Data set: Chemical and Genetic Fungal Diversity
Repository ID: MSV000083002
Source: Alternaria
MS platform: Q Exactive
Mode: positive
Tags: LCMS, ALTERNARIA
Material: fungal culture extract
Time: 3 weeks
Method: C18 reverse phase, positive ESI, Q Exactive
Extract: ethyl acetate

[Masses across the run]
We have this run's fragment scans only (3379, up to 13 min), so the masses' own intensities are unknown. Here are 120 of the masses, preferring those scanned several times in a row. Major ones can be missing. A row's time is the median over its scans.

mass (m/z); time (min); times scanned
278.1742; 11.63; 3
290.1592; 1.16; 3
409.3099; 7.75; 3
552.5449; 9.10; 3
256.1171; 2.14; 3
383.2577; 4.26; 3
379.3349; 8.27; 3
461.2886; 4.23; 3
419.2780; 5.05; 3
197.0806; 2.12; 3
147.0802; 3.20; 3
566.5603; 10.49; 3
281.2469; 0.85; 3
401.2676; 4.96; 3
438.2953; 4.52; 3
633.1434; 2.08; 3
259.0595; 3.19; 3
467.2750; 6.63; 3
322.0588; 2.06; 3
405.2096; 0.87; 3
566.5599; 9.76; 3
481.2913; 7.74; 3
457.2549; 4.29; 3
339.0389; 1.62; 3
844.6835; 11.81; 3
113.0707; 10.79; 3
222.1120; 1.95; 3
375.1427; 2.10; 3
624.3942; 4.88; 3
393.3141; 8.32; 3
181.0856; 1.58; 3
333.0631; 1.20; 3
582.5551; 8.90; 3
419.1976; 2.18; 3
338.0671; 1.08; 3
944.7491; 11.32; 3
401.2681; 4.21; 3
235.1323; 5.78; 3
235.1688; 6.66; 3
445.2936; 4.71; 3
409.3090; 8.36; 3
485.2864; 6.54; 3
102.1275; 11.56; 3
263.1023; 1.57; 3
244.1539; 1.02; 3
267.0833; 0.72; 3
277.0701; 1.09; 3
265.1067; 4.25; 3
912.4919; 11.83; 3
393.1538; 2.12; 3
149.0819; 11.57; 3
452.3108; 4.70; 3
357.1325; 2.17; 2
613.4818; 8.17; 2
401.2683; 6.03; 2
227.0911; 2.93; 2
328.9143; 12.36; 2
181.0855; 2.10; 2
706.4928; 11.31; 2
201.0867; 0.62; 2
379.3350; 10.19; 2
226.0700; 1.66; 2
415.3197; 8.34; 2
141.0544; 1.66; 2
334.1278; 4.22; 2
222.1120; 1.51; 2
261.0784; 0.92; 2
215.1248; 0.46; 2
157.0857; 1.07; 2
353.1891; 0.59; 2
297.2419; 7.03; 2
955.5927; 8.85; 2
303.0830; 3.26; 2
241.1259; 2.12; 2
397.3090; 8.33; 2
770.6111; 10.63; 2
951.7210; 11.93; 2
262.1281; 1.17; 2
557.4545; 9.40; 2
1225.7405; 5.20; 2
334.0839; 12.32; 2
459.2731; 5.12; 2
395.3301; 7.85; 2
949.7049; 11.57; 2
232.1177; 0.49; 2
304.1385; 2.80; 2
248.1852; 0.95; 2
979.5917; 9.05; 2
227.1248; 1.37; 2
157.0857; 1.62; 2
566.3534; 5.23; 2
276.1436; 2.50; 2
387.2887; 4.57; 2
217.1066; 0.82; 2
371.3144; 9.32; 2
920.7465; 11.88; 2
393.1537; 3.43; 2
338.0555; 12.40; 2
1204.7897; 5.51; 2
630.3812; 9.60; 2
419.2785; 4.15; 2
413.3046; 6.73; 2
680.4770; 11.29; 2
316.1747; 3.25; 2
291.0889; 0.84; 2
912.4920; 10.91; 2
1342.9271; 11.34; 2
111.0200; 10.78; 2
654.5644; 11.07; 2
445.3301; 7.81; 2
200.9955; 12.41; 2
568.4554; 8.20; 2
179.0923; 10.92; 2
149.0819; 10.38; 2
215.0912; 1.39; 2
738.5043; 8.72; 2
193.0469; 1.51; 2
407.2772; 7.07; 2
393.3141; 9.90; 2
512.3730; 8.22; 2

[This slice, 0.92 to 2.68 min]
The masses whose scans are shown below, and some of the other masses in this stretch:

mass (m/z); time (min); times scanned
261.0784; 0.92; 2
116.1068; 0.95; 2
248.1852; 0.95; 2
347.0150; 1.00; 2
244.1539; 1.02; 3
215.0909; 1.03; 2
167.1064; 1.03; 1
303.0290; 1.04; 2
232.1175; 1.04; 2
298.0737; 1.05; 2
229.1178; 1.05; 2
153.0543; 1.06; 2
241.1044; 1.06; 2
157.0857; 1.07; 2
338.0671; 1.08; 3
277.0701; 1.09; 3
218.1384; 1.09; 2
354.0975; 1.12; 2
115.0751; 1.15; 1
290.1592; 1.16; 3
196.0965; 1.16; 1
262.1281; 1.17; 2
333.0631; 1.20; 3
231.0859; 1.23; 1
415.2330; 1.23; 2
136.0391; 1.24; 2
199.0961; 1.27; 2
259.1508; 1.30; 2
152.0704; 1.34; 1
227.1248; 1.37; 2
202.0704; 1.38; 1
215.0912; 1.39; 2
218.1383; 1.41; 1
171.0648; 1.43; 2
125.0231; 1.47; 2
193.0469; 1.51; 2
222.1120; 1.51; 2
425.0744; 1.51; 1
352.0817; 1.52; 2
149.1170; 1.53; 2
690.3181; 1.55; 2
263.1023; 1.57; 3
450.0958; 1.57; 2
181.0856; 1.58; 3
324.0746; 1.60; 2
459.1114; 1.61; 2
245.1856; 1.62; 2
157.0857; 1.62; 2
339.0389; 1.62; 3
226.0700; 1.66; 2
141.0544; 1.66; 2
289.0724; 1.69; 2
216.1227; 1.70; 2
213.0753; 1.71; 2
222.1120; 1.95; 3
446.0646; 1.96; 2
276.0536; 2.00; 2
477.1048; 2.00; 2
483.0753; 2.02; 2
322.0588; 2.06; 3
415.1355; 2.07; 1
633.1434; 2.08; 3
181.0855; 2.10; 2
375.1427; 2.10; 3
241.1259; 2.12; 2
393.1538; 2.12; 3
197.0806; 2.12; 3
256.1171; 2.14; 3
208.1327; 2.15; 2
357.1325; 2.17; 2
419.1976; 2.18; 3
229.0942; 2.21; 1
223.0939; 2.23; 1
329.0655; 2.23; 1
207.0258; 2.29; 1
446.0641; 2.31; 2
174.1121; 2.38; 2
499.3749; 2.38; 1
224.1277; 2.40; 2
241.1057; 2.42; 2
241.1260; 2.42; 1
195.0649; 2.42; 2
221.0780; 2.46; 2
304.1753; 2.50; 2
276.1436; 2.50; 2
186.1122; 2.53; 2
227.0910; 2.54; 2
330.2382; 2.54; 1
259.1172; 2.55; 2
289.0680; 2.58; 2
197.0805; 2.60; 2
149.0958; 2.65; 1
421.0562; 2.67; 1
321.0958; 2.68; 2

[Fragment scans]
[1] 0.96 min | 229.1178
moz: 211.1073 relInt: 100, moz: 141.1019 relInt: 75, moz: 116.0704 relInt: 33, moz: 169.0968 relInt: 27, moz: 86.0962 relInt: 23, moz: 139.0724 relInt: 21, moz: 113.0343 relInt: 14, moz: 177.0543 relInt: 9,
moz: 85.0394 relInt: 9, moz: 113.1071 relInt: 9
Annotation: Likely formula C10H16N2O4 ([M+H]+, ion C10H17N2O4+). Class: Carboxylic acids and derivatives.
Possible structures for C10H16N2O4 [M+H]+ (probability): CC(C)CC1NC(=O)C(CC(=O)O)NC1=O (23%); other (77%)

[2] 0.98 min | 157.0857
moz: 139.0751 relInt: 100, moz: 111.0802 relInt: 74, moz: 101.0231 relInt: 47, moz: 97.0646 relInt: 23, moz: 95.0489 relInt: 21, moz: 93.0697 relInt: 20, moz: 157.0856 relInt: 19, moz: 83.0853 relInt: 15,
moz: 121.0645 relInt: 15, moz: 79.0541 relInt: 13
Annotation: Assigned product ions: 139.0751 C8H11O2+, 111.0802 C7H11O+, 97.0646 C6H9O+. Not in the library, but it fragments like Terrein (CC=CC1=CC(=O)C(O)C1O) offset by +2.0157 = +H2. Likely C8H12O3, observed as [M+H]+. The formula is firmer than the structure.

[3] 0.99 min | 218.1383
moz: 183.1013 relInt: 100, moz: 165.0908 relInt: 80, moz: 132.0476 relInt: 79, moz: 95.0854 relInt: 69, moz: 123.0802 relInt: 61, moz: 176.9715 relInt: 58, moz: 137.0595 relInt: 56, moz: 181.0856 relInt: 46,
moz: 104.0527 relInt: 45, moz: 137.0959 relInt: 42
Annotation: Assigned ions: 183.1013 C10H15O3+, 165.0908 C10H13O2+, 123.0802 C8H11O+, 95.0854 C7H11+. Composition C10H20NO4+; not identified further.

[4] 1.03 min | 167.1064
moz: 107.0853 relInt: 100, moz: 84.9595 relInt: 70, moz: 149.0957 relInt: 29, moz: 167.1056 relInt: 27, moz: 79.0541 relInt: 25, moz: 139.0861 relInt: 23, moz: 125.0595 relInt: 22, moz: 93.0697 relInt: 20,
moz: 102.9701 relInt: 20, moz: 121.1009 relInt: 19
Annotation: Peaks explained: 149.0957 C10H13O+, 107.0853 C8H11+, 79.0541 C6H7+. Composition C10H15O2+; not identified further.

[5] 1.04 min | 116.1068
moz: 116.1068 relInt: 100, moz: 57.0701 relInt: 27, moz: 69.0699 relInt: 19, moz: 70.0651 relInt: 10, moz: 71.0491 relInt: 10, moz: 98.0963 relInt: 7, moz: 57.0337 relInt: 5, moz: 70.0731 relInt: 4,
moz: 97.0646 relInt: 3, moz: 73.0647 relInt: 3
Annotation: Composition C6H14NO+; not identified further.

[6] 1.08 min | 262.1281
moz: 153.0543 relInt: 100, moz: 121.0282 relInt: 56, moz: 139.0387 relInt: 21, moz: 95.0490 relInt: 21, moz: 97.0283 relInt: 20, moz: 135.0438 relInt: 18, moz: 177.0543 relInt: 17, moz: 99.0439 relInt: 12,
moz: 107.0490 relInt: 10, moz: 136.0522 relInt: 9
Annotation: Assigned product ions: 153.0543 C8H9O3+, 121.0282 C7H5O2+. Likely formula C11H16O6 ([M+NH4]+, ion C11H20NO6+).

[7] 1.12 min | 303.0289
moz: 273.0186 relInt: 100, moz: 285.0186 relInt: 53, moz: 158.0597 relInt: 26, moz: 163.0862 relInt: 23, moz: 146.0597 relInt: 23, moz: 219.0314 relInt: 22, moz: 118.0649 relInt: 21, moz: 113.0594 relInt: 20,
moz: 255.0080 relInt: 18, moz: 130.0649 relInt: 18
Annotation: Likely formula C12H12Cl2N2O3 ([M+H]+, ion C12H13Cl2N2O3+).

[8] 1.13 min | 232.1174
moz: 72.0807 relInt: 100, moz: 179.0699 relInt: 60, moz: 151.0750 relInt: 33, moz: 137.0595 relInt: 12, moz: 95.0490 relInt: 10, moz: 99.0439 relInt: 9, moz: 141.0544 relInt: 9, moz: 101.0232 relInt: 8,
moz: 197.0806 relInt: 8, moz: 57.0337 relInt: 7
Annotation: Assigned ions: 179.0699 C10H11O3+, 151.0750 C9H11O2+. Composition C10H18NO5+; not identified further.

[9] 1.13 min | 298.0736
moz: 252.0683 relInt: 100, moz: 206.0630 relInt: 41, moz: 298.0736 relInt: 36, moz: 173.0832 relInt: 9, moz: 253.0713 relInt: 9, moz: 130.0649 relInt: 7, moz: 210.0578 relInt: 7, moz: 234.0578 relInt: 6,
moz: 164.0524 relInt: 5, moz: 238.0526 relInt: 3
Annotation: Likely formula C13H15NO5S ([M+H]+, ion C13H16NO5S+).

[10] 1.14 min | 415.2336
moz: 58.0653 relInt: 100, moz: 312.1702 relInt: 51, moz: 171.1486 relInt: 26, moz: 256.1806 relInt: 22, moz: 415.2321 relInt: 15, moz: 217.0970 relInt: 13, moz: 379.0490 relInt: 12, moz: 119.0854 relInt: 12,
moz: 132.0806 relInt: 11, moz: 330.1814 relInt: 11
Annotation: Tentative: Tentoxin (C22H30N4O4, [M+H]+), c1cccc(C=C2C(=O)NCC(=O)N(C)C(C)C(=O)NC(CC(C)C)C(=O)N2C)c1, or a close isomer.

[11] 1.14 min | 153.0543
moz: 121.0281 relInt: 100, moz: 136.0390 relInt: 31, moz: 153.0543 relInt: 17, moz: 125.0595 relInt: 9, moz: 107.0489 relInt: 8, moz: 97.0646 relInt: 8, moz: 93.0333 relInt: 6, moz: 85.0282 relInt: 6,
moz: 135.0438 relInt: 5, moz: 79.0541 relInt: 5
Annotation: Composition C8H9O3+; not identified further. Possibly formed in the source.

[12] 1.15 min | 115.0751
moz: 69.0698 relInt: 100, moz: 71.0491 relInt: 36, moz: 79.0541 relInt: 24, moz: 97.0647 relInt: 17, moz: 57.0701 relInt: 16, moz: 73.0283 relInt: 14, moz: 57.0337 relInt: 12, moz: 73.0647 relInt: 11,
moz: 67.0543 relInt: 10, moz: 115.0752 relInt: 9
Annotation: Assigned ions: 97.0647 C6H9O+, 79.0541 C6H7+, 73.0283 C3H5O2+, 71.0491 C4H7O+, 69.0698 C5H9+, 57.0701 C4H9+. Composition C6H11O2+; not identified further.

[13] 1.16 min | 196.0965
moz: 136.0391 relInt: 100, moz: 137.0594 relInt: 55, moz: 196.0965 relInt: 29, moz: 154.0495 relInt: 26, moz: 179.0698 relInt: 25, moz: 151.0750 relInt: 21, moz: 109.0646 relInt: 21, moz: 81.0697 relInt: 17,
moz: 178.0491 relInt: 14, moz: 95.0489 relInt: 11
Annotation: Composition C10H14NO3+; not identified further.

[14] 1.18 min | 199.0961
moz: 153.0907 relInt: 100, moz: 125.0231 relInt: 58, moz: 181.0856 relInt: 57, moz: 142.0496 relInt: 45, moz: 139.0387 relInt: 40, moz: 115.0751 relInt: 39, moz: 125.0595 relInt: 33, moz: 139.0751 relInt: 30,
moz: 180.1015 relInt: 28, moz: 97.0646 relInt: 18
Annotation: Likely formula C10H14O4 ([M+H]+, ion C10H15O4+).

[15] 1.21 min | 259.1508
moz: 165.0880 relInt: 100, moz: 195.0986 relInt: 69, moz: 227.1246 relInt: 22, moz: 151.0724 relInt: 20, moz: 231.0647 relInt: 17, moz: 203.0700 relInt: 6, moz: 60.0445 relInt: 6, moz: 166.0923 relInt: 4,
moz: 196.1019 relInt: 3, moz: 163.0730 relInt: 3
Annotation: Likely formula C9H18N6O3 ([M+H]+, ion C9H19N6O3+). Class: Triazines.
Possible structures for C9H18N6O3 [M+H]+ (probability): COCNc1nc(NCOC)nc(NCOC)n1 (45%); COCNc1nc(N)nc(N(COC)COC)n1 (24%); other (31%)

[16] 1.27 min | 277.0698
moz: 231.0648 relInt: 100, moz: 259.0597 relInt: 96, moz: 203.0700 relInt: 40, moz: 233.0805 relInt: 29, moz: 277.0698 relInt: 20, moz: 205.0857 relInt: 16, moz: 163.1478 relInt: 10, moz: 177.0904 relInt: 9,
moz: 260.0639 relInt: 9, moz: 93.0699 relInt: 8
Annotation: Likely formula C14H12O6 ([M+H]+, ion C14H13O6+).

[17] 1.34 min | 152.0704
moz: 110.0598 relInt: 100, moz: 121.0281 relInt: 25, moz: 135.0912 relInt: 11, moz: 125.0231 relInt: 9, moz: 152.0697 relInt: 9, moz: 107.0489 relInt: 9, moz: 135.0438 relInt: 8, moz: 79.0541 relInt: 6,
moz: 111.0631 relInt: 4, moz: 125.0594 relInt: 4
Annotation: Fragments: 121.0281 C7H5O2+, 110.0598 C6H8NO+, 107.0489 C7H7O+. Composition C8H10NO2+; not identified further.

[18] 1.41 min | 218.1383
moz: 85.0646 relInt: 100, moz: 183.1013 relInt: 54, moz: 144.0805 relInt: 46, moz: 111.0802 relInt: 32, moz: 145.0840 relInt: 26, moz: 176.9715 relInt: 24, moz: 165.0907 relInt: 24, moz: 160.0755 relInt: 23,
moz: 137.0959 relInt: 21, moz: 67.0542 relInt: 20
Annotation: Fragments: 183.1013 C10H15O3+, 165.0907 C10H13O2+, 111.0802 C7H11O+, 85.0646 C5H9O+. Likely formula C10H16O4 ([M+NH4]+, ion C10H20NO4+).

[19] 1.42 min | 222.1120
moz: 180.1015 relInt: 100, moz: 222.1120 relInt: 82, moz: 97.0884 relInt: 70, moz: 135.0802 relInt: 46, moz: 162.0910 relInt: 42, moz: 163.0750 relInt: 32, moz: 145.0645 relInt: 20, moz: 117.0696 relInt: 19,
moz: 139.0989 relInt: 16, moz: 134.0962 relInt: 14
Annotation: Composition C12H16NO3+; not identified further.

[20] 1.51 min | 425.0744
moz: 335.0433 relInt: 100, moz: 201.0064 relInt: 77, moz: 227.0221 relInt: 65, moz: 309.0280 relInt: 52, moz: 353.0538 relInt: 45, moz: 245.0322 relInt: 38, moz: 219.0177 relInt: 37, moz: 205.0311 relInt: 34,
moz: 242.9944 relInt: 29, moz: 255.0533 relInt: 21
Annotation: Candidate ion formulas, none certain: C12H23N2NaO9PS+ 0.19; C16H17N4O8S+ 0.09. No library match.

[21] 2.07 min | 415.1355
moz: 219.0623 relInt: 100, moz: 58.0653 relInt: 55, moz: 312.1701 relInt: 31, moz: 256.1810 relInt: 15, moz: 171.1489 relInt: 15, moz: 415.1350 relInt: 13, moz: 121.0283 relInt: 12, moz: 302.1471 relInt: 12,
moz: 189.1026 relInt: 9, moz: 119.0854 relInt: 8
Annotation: Composition C20H24NaO8+; not identified further.

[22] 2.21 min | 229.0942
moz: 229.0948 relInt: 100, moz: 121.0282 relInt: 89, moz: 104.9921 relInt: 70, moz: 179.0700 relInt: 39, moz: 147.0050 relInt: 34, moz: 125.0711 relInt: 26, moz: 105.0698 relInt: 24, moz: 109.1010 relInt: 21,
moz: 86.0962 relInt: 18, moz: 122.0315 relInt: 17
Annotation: By mass alone: 125.0711 C6H9N2O+, 109.1010 C8H13+, 105.0698 C8H9+, 86.0962 C5H12N+. No confident formula. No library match.

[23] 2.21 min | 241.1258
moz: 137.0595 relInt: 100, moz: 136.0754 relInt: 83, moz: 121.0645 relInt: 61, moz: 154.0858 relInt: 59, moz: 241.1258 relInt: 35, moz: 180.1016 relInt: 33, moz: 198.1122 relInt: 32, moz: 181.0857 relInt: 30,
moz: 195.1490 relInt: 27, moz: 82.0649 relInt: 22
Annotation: Composition C12H18NO4+; not identified further. The selected precursor is its M+1 isotope peak.

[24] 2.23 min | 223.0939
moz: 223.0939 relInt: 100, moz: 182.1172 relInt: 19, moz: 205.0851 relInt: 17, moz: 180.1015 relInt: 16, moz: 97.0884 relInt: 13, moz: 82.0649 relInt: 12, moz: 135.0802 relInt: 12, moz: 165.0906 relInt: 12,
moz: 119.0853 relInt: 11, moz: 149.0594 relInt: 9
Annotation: Fragments: 165.0906 C10H13O2+, 149.0594 C9H9O2+, 135.0802 C9H11O+, 119.0853 C9H11+. Likely formula C10H16O4 ([M+Na]+, ion C10H16NaO4+).

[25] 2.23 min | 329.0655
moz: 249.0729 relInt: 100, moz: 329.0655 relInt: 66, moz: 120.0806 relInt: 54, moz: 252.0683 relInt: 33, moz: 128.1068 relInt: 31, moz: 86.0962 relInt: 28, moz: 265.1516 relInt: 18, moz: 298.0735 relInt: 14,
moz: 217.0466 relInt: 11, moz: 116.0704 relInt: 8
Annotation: By mass alone: 128.1068 C7H14NO+, 120.0806 C8H10N+, 116.0704 C5H10NO2+, 86.0962 C5H12N+. No confident formula. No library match.

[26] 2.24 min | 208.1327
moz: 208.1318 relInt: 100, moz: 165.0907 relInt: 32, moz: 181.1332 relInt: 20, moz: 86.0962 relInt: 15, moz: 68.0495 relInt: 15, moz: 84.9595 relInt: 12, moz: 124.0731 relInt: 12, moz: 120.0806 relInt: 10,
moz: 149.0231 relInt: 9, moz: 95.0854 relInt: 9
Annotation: Tentative composition C12H18NO2+.

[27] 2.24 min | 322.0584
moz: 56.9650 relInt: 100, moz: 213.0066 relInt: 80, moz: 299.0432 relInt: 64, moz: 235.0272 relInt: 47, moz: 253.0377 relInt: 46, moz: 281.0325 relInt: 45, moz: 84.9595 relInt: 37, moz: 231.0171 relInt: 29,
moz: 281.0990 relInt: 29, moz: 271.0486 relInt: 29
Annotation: Reads as calcium adduct ion (CaC13H16NO6+).

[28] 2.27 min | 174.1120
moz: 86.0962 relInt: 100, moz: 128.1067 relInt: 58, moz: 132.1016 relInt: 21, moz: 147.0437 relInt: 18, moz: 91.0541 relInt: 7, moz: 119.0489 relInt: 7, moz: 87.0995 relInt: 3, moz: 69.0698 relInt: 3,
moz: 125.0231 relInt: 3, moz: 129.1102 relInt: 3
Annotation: Losses from the precursor: C2H2O to 132.1016, CH2O2 to 128.1067. Tentatively N-acetyl-l-leucine, CC(=O)NC(CC(C)C)C(=O)O or a related isomer (C8H15NO3, [M+H]+). Class: Carboxylic acids and derivatives.

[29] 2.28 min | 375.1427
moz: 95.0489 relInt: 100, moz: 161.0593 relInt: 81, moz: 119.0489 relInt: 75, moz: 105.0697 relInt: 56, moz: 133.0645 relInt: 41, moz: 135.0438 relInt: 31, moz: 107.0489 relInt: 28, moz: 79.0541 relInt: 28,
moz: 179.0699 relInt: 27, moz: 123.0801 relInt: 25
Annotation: Tentative composition C20H23O7+.

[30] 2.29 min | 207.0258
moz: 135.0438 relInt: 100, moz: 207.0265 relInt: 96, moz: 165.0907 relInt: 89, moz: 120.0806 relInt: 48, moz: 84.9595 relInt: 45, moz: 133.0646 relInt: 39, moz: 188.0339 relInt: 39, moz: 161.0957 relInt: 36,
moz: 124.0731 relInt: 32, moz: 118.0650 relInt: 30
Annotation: No confident formula. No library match.

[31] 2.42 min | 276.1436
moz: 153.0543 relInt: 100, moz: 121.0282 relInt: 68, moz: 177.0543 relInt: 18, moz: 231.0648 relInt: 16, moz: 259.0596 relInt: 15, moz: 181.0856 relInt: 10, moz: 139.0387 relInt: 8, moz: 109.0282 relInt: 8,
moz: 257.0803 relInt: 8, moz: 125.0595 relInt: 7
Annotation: Reads as calcium adduct ion (CaC7H25N4O3Na+).

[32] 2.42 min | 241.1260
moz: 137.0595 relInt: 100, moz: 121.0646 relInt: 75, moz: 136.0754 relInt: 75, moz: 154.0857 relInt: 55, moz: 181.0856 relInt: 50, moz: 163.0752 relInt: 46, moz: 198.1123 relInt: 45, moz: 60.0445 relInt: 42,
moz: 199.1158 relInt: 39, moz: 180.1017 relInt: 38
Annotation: Losses from the precursor: C2H2O to 199.1158. Tentative composition C12H18NO4+. The selected precursor is its M+1 isotope peak.

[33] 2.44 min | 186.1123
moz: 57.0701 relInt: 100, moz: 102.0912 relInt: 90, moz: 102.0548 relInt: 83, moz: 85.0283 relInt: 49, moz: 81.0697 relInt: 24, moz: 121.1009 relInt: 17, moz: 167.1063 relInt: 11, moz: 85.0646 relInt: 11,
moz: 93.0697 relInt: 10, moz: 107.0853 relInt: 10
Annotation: Losses from the precursor: C5H7NO3 to 57.0701. Likely formula C9H15NO3 ([M+H]+, ion C9H16NO3+).
Possible structures for C9H15NO3 [M+H]+ (probability): CC(=O)CC(=O)NC(=O)CC(C)C (in silico) (7%); 2-methyl-N-(3-oxobutanoyl)butanamide, CCC(C)C(=O)NC(=O)CC(C)=O (6%); N-(3-oxobutanoyl)pentanamide, CCCCC(=O)NC(=O)CC(C)=O (4%); other (83%)

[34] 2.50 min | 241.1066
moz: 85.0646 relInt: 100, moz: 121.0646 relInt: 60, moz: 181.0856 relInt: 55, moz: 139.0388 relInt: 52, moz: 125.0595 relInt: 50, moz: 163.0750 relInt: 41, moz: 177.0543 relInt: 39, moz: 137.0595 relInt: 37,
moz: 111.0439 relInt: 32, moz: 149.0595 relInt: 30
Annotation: Losses from the precursor: C2H4O2 to 181.0856. Assigned ions: 121.0646 C8H9O+, 85.0646 C5H9O+. Likely formula C12H16O5 ([M+H]+, ion C12H17O5+).

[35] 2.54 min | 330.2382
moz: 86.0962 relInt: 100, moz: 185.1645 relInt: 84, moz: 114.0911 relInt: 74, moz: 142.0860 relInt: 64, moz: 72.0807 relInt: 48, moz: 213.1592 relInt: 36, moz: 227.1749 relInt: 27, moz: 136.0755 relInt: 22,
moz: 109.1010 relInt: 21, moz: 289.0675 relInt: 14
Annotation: Fragments: 185.1645 C10H21N2O+, 114.0911 C6H12NO+, 86.0962 C5H12N+. Likely formula C16H31N3O4 ([M+H]+, ion C16H32N3O4+).
Possible structures for C16H31N3O4 [M+H]+ (probability): Leu-Val-Val, CC(C)CC(N)C(=O)NC(C(=O)NC(C(=O)O)C(C)C)C(C)C (6%); Ile-Val-Val, CCC(C)C(N)C(=O)NC(C(=O)NC(C(=O)O)C(C)C)C(C)C (5%); other (89%)

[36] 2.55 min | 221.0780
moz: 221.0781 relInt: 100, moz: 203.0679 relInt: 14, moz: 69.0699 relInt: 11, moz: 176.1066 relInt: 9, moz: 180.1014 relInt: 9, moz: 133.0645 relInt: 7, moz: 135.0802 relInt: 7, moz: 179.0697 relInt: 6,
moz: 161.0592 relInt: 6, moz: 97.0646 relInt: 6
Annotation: Losses from the precursor: H2O to 203.0679. Tentative composition C10H14NaO4+.

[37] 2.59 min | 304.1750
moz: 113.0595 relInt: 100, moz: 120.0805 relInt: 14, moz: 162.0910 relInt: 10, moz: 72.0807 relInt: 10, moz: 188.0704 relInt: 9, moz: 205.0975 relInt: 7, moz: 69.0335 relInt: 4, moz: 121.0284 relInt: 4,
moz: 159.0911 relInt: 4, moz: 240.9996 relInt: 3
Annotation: Fragment formulas: 188.0704 C11H10NO2+, 162.0910 C10H12NO+, 113.0595 C6H9O2+. [M+NH4]+ of C14H22O6; best candidate, uncertain: C=C(C)C(=O)OCCOCCOCCOC(=O)C(=C)C.
Possible structures for C14H22O6 [M+NH4]+ (probability): C=C(C)C(=O)OCCOCCOCCOC(=O)C(=C)C (69%); other (31%)

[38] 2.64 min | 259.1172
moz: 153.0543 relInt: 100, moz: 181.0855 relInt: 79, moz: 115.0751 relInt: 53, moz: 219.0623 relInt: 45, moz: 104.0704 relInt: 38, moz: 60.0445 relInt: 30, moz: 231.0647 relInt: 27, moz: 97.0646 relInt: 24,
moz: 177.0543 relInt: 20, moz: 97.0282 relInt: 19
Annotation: Losses from the precursor: C6H10O5 to 97.0646. By mass alone: 153.0543 C8H9O3+, 115.0751 C6H11O2+, 104.0704 C4H10NO2+, 97.0646 C6H9O+, 60.0445 C2H6NO+. No confident formula. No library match.

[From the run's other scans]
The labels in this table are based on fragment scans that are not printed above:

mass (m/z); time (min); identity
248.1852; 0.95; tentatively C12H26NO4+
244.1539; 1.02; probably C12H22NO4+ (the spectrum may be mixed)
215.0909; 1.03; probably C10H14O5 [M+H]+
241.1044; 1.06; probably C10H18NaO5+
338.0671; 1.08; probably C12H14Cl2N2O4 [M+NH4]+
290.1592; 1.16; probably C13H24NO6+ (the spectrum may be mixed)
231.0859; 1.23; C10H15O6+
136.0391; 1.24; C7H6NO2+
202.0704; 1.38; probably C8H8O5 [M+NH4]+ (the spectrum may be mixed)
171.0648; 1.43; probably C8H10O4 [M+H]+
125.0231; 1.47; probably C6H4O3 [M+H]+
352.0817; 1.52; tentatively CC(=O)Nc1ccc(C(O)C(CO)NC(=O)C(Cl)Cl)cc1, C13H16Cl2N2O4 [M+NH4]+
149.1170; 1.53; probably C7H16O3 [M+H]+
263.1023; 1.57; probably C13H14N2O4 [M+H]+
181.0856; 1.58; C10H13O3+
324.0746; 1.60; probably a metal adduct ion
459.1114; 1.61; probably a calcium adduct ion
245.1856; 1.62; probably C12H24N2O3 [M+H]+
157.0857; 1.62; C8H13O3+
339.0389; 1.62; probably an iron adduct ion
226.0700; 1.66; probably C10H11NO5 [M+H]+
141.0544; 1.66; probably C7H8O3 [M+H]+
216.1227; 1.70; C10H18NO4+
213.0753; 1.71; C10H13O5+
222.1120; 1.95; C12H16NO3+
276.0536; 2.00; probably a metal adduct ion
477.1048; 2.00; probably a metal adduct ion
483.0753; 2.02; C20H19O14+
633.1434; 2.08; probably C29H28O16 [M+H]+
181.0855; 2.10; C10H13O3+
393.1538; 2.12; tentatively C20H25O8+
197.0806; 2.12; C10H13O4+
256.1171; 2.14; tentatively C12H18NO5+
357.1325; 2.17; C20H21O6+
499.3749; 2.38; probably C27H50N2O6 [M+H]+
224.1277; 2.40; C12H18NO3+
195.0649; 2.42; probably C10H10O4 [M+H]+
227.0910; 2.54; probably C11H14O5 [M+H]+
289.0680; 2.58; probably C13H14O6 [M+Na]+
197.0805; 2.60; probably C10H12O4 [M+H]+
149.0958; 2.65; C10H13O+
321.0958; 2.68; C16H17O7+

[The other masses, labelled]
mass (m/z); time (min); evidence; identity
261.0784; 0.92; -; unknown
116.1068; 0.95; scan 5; C6H14NO+
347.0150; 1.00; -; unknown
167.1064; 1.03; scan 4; C10H15O2+
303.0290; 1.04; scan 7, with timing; probably [M+H-H2O]+ of the molecule that gives 338.0671 (C12H14Cl2N2O4)
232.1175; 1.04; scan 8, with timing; probably [M+NH4]+ of the molecule that gives 215.0909 (C10H14O5)
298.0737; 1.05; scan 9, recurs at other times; probably C13H15NO5S [M+H]+ (perhaps background, or a peak's tail)
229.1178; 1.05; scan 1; probably C10H16N2O4 [M+H]+
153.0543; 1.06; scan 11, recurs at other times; C8H9O3+ (perhaps background, or a peak's tail)
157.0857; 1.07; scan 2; probably C8H12O3 [M+H]+
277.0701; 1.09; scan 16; probably C14H12O6 [M+H]+
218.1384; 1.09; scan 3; C10H20NO4+
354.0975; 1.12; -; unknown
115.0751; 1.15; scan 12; C6H11O2+
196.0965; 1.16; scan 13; C10H14NO3+
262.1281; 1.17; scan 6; probably C11H16O6 [M+NH4]+
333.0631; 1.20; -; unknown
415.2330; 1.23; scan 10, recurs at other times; tentatively Tentoxin or an isomer, C22H30N4O4 [M+H]+ (perhaps background, or a peak's tail)
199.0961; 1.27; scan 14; probably C10H14O4 [M+H]+
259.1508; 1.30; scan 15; probably C9H18N6O3 [M+H]+
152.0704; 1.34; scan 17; C8H10NO2+
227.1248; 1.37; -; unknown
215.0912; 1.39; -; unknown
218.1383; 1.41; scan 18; probably C10H16O4 [M+NH4]+
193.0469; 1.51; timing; probably [M+Na]+ of the molecule that gives 171.0648 (C8H10O4)
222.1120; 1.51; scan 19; C12H16NO3+
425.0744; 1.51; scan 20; unknown
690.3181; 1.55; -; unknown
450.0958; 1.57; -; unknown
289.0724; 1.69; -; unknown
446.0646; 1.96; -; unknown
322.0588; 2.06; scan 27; probably a calcium adduct ion
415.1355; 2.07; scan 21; C20H24NaO8+
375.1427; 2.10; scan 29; tentatively C20H23O7+
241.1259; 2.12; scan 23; perhaps an isotope peak of C12H18NO4+
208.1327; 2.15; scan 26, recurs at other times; tentatively C12H18NO2+ (perhaps background, or a peak's tail)
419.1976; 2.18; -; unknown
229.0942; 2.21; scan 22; unknown
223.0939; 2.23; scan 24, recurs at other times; probably C10H16O4 [M+Na]+ (perhaps background, or a peak's tail)
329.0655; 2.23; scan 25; unknown
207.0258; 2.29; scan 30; unknown
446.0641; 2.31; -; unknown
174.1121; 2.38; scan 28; tentatively N-acetyl-l-leucine or an isomer, C8H15NO3 [M+H]+
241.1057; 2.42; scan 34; probably C12H16O5 [M+H]+
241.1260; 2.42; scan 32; perhaps an isotope peak of C12H18NO4+
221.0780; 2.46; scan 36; tentatively C10H14NaO4+
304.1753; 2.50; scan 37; tentatively C=C(C)C(=O)OCCOCCOCCOC(=O)C(=C)C, C14H22O6 [M+NH4]+, usually a lab contaminant
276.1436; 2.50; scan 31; probably a calcium adduct ion
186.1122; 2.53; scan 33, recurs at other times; probably C9H15NO3 [M+H]+ (perhaps background, or a peak's tail)
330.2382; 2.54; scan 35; probably C16H31N3O4 [M+H]+
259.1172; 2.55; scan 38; unknown
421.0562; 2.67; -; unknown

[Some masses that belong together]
- At 1.03 min, 2 masses probably come from one molecule, C10H14O5: 215.0909 [M+H]+ and 232.1175 [M+NH4]+.
- At 1.08 min, 2 masses probably come from one molecule, C12H14Cl2N2O4: 338.0671 [M+NH4]+ and 303.0290 [M+H-H2O]+.
- At 1.43 min, 2 masses probably come from one molecule, C8H10O4: 171.0648 [M+H]+ and 193.0469 [M+Na]+.